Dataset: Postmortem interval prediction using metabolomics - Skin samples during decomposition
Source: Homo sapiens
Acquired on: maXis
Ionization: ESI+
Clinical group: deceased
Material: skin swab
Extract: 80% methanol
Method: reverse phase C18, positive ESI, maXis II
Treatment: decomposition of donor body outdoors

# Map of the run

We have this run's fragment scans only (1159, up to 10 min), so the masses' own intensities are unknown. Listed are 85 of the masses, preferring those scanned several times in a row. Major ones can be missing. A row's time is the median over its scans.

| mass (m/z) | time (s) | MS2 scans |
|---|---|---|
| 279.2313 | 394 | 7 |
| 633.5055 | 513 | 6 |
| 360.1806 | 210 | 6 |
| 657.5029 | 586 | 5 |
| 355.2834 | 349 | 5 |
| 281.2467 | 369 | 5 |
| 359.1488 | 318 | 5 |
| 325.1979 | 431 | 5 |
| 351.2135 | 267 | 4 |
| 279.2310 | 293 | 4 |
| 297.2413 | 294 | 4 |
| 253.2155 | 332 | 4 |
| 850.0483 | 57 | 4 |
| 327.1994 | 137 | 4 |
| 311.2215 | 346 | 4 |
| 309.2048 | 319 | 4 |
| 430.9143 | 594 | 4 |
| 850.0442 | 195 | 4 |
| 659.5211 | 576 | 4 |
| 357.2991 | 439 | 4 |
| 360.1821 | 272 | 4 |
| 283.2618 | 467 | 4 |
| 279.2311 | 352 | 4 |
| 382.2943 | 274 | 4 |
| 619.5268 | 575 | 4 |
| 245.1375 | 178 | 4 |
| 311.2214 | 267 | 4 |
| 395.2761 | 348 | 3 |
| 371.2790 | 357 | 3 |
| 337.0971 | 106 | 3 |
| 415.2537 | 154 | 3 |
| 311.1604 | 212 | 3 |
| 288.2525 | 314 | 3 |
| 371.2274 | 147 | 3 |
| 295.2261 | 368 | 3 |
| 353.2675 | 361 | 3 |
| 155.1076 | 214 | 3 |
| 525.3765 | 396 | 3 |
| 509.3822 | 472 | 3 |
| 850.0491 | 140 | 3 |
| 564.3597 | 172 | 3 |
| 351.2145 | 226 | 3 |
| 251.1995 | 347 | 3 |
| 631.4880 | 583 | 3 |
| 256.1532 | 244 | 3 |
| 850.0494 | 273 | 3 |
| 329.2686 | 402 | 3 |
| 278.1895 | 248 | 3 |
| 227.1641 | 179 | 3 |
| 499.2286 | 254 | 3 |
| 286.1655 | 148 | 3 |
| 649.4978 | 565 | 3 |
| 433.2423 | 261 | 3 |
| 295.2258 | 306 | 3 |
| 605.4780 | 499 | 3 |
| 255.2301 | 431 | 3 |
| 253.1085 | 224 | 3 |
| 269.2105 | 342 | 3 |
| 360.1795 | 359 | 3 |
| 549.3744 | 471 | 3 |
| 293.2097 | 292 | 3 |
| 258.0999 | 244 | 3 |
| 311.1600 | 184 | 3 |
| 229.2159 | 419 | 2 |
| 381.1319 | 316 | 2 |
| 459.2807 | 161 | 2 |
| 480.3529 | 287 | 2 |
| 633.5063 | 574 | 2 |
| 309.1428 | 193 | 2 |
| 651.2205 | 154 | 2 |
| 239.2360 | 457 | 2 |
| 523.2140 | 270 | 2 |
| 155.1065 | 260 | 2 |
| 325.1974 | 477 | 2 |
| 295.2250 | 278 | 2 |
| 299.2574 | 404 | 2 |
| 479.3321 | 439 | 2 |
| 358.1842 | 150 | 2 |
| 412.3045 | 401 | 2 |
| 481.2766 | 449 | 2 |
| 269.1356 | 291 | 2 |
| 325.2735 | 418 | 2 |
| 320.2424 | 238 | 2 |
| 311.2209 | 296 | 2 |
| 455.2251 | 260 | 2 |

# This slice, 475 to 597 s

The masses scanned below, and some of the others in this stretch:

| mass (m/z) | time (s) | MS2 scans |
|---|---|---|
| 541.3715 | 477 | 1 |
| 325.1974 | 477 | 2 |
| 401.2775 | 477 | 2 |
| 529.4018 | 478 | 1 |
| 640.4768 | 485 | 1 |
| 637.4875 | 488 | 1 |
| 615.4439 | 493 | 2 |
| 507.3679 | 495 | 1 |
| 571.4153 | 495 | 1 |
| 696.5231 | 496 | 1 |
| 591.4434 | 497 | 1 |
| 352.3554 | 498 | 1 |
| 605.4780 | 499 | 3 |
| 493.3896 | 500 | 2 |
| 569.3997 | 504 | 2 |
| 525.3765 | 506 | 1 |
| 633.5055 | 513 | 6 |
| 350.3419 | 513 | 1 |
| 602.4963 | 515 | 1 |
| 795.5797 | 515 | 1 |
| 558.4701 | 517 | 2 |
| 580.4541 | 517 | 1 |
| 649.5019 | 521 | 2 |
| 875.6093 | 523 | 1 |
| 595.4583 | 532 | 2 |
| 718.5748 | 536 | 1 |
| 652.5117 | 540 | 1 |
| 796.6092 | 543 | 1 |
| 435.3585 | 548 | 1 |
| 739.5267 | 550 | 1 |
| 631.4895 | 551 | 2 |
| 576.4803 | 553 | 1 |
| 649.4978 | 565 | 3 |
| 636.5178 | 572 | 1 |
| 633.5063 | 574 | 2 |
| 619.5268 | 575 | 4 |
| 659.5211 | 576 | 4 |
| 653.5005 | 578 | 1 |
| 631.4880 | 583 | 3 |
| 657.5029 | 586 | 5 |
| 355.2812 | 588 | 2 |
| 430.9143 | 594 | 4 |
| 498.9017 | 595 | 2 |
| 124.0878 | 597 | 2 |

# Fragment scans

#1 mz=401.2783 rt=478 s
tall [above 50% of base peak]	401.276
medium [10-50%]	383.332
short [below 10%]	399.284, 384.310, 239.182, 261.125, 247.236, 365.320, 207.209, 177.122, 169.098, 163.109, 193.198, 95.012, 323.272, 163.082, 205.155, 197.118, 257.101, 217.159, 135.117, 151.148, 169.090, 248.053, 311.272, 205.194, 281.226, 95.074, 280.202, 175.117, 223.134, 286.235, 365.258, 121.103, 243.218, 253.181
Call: Best ion formula, uncertain: C19H37N4O5+. The call may need more than this one scan.
Peaks: 121.103 = C9H13+ | 135.117 = C10H15+ | 151.148 = C11H19+ | 163.082 = C4H11N4O3+ | 163.109 = C6H15N2O3+ | 169.098 = C8H13N2O2+ | 175.117 = C6H15N4O2+ | 177.122 = C7H17N2O3+ | 197.118 = C11H17O3+ | 205.155 = C9H21N2O3+ | 205.194 = C15H25+ | 207.209 = C15H27+ | 217.159 = C15H21O+ | 223.134 = C13H19O3+ | 243.218 = C12H27N4O+ | 247.236 = C13H31N2O2+ | 253.181 = C15H25O3+ | 280.202 = C15H26N3O2+ | 286.235 = C16H32NO3+ | 311.272 = C18H35N2O2+ (loss of CH2N2O3) | 365.258 = C19H33N4O3+ (loss of 2 H2O) | 401.276 = C19H37N4O5+ precursor

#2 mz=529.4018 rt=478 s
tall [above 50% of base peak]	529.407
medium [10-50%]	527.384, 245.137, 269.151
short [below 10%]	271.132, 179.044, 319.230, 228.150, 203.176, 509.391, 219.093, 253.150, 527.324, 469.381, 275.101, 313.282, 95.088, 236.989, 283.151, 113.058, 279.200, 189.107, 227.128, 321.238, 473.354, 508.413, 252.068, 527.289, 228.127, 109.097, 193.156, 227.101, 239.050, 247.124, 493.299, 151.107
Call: Precursor loses C2H4O2 to 469.381. Small ions: 151.107 C5H15N2O3+. No formula scored well. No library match.

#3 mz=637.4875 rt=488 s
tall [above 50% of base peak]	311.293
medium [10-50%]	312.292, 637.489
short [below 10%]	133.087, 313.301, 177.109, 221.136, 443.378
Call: [M+H]+ of C34H68O10; a weak lead is CCCCCCCCCCCCCCCCCC(=O)OCCOCCOCCOCCOCCOCCOCCOCCO or something close to it. Likely class: Fatty Acyls.
Peaks: 311.293 = C20H39O2+ | 637.489 = C34H69O10+ precursor

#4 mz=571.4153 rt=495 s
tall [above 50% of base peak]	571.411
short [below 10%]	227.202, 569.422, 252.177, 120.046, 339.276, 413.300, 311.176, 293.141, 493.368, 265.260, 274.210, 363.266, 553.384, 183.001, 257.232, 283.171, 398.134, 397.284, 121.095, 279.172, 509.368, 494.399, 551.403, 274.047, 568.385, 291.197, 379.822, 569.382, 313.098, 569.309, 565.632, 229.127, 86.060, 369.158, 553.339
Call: Precursor loses C6H6 to 493.368. Small ions: 86.060 C4H8NO+. No formula scored well. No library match.

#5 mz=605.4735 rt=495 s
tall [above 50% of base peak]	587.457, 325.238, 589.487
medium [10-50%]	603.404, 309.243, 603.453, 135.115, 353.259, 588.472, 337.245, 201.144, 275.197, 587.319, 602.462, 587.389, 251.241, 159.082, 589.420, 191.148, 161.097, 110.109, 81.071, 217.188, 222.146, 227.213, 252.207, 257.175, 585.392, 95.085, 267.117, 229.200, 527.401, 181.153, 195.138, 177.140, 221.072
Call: Best ion formula, uncertain: C32H65N2O8+. Another ion of the same compound would help confirm this.
Peaks: 81.071 = C6H9+ | 95.085 = C7H11+ | 135.115 = C10H15+ | 159.082 = C11H11O+ | 161.097 = C11H13O+ | 177.140 = C11H17N2+ | 195.138 = C12H19O2+ | 227.213 = C13H27N2O+ | 257.175 = C14H25O4+ | 275.197 = C13H27N2O4+ | 309.243 = C19H33O3+ | 325.238 = C19H33O4+ | 527.401 = C29H55N2O6+ | 587.457 = C32H63N2O7+ (loss of H2O)

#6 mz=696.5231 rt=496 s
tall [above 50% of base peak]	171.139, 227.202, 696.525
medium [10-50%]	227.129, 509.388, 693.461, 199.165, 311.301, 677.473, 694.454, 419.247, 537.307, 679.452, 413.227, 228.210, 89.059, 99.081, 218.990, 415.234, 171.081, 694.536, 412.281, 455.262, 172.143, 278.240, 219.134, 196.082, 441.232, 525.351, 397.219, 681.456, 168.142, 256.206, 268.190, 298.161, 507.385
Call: Composition C36H74NO11+; not identified further. Likely class: Fatty Acyls. This scan alone may not settle the call.
Peaks: 89.059 = C4H9O2+ | 99.081 = C6H11O+ | 171.081 = C12H11O+ | 171.139 = C10H19O2+ | 196.082 = C6H14NO6+ | 227.129 = C12H19O4+ | 227.202 = C14H27O2+ | 256.206 = C18H26N+ | 268.190 = C15H26NO3+ | 441.232 = C19H37O11+ | 507.385 = C27H55O8+ | 696.525 = C36H74NO11+ precursor

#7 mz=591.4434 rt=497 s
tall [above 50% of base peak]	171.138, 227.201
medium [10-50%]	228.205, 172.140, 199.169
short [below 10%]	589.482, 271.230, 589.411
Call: [M+H]+ of C32H62O9; probably CCCCCCCCCCCC(=O)OCCOCCOCCOCCOCCOCCOC(=O)CCCCCCC or a near isomer.
Peaks: 171.138 = C10H19O2+ | 199.169 = C12H23O2+ | 227.201 = C14H27O2+

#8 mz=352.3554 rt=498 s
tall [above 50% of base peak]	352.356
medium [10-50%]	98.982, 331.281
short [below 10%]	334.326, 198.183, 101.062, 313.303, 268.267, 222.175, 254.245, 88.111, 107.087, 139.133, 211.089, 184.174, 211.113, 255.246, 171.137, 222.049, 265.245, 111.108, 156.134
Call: Small ions: 107.087 C8H11+, 88.111 C5H14N+. No formula scored well. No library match.

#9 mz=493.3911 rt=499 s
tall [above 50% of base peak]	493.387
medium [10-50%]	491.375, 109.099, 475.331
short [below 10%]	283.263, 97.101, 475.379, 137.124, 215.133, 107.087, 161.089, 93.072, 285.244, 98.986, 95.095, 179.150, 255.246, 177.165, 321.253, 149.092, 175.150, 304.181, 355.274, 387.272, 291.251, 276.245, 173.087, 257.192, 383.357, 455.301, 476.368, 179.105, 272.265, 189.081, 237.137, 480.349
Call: Precursor loses NH3 to 476.368, H2O to 475.379. Small ions: 107.087 C8H11+, 97.101 C7H13+, 93.072 C7H9+. No formula scored well. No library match.

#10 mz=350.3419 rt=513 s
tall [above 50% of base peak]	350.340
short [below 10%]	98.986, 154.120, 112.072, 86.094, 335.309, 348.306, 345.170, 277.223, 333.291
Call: Best ion formula, uncertain: C23H44NO+.

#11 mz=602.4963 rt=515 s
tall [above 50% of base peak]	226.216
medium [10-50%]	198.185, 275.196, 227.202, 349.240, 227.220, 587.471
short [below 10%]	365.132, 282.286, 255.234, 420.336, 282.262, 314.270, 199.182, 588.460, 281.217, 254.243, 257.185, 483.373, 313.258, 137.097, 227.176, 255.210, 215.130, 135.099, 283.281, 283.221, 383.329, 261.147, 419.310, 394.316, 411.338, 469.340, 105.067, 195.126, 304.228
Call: Composition C34H68NO7+; not identified further. This scan alone may not settle the call.
Peaks: 137.097 = C9H13O+ | 198.185 = C12H24NO+ | 215.130 = C11H19O4+ | 226.216 = C14H28NO+ | 227.202 = C14H27O2+ | 255.210 = C19H27+ | 255.234 = C16H31O2+ | 261.147 = C16H21O3+ | 304.228 = C19H30NO2+ | 314.270 = C18H36NO3+ | 394.316 = C20H44NO6+ | 420.336 = C22H46NO6+

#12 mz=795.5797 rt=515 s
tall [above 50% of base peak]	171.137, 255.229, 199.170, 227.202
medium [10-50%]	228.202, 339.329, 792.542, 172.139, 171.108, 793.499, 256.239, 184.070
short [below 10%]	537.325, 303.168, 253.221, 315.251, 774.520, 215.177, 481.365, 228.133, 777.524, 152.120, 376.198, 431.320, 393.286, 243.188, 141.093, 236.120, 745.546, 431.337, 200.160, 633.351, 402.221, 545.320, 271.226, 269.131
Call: Best ion formula, uncertain: C42H83O13+. Another ion of the same compound would help confirm this.
Peaks: 171.137 = C10H19O2+ | 199.170 = C12H23O2+ | 215.177 = C16H23+ | 227.202 = C14H27O2+ | 269.131 = C21H17+ | 271.226 = C16H31O3+ | 315.251 = C18H35O4+ | 339.329 = C22H43O2+ | 393.286 = C20H41O7+ | 431.320 = C27H43O4+ | 431.337 = C24H47O6+ | 537.325 = C26H49O11+ | 545.320 = C24H49O13+ | 745.546 = C41H77O11+

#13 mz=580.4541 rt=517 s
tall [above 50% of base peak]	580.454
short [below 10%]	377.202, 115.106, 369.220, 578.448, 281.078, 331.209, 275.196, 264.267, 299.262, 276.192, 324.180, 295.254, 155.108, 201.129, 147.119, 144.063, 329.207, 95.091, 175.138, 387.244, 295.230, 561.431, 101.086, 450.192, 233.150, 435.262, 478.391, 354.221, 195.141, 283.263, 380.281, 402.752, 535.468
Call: Best ion formula, uncertain: C32H63NNaO6+. Another ion of the same compound would help confirm this.

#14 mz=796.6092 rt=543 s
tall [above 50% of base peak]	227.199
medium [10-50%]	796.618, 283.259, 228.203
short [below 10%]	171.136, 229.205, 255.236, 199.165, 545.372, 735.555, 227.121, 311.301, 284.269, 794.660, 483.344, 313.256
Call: C42H86NO12+; most likely C42H82O12 as [M+NH4]+. No structure assigned. This scan alone may not settle the call.
Possible structures for C42H82O12 [M+NH4]+ (probability): CCCCCCCCCCCCCCCC(=O)OCCOCCOCCOCCOCCOCCOCCOCCOCCOC(=O)CCCCCCC (0.24) | CCCCCCCCCCCC(=O)OCCOCCOCCOCCOCCOCCOCCOCCOCCOC(=O)CCCCCCCCCCC (0.21) | CCCCCCCCCCCCCCCC(=O)OCCOCCOCCOCCOCCOCCOCCOCCOCCOC(=O)C(CC)CCCC (0.03) | something else (0.52)
Peaks: 171.136 = C10H19O2+ | 227.199 = C14H27O2+ | 796.618 = C42H86NO12+ precursor

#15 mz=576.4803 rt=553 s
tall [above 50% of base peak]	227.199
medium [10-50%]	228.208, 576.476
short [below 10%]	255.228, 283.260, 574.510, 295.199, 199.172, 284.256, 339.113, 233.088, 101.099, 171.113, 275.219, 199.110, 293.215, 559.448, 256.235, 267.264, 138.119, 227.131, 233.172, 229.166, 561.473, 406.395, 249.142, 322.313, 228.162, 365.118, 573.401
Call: [M+NH4]+ of C32H62O7; a weak lead is CCCCCCCCCCCC(=O)OCCOCCOCCOCCOC(=O)CCCCCCCCCCC or something close to it. Likely class: Glycerolipids.
Peaks: 227.199 = C14H27O2+ | 284.256 = C17H34NO2+

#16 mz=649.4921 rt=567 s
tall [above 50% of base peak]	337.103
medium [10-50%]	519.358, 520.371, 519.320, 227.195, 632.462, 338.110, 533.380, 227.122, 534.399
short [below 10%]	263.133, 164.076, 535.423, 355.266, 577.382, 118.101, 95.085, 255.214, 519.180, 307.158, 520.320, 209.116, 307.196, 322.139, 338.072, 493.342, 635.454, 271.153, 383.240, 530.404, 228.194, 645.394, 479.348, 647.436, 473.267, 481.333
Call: Tentative formulas, best first: C34H70N2O7P+ 0.24. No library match.

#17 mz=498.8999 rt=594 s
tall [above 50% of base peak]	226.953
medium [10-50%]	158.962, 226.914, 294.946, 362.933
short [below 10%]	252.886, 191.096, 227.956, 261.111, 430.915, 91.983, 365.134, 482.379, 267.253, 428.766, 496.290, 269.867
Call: Reads as salt cluster ion. This scan alone may not settle the call.

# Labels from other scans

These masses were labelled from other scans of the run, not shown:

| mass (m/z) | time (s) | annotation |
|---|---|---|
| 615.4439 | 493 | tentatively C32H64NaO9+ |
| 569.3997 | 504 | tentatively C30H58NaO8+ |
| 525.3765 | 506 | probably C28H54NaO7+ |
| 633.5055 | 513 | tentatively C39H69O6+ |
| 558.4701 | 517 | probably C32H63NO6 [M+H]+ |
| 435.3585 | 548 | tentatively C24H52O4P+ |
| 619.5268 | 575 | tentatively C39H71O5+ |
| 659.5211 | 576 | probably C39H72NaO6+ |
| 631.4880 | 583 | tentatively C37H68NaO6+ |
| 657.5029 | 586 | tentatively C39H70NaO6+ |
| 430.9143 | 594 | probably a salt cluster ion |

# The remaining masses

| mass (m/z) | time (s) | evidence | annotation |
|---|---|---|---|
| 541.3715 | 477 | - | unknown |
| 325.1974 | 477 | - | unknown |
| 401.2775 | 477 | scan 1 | tentatively C19H37N4O5+ |
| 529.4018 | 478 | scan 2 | unknown |
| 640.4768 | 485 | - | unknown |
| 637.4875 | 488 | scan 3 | tentatively CCCCCCCCCCCCCCCCCC(=O)OCCOCCOCCOCCOCCOCCOCCOCCO or an isomer, C34H68O10 [M+H]+, usually a lab contaminant |
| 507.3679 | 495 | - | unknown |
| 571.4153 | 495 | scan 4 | unknown |
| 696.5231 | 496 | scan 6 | probably C36H74NO11+ |
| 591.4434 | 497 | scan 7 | likely CCCCCCCCCCCC(=O)OCCOCCOCCOCCOCCOCCOC(=O)CCCCCCC or an isomer, C32H62O9 [M+H]+, usually a lab contaminant |
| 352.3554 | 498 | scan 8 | unknown |
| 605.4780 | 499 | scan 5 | tentatively C32H65N2O8+ |
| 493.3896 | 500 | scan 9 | unknown |
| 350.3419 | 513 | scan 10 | tentatively C23H44NO+ |
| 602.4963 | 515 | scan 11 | probably C34H68NO7+ |
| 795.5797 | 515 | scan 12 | tentatively C42H83O13+ |
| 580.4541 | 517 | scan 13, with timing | probably [M+Na]+ of the molecule that gives 558.4701 (C32H63NO6) |
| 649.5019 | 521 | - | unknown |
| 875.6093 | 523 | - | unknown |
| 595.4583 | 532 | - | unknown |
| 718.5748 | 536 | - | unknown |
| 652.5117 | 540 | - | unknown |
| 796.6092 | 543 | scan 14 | probably C42H82O12 [M+NH4]+ |
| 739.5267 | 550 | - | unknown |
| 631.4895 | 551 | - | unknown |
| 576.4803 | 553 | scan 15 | tentatively CCCCCCCCCCCC(=O)OCCOCCOCCOCCOC(=O)CCCCCCCCCCC or an isomer, C32H62O7 [M+NH4]+, usually a lab contaminant |
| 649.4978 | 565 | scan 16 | unknown |
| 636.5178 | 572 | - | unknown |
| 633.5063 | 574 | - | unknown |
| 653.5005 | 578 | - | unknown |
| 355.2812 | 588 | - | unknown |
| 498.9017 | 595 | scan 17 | probably a salt cluster ion |
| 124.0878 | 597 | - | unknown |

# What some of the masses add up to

- At 517 s, 2 masses probably come from one molecule, C32H63NO6: 558.4701 [M+H]+ and 580.4541 [M+Na]+.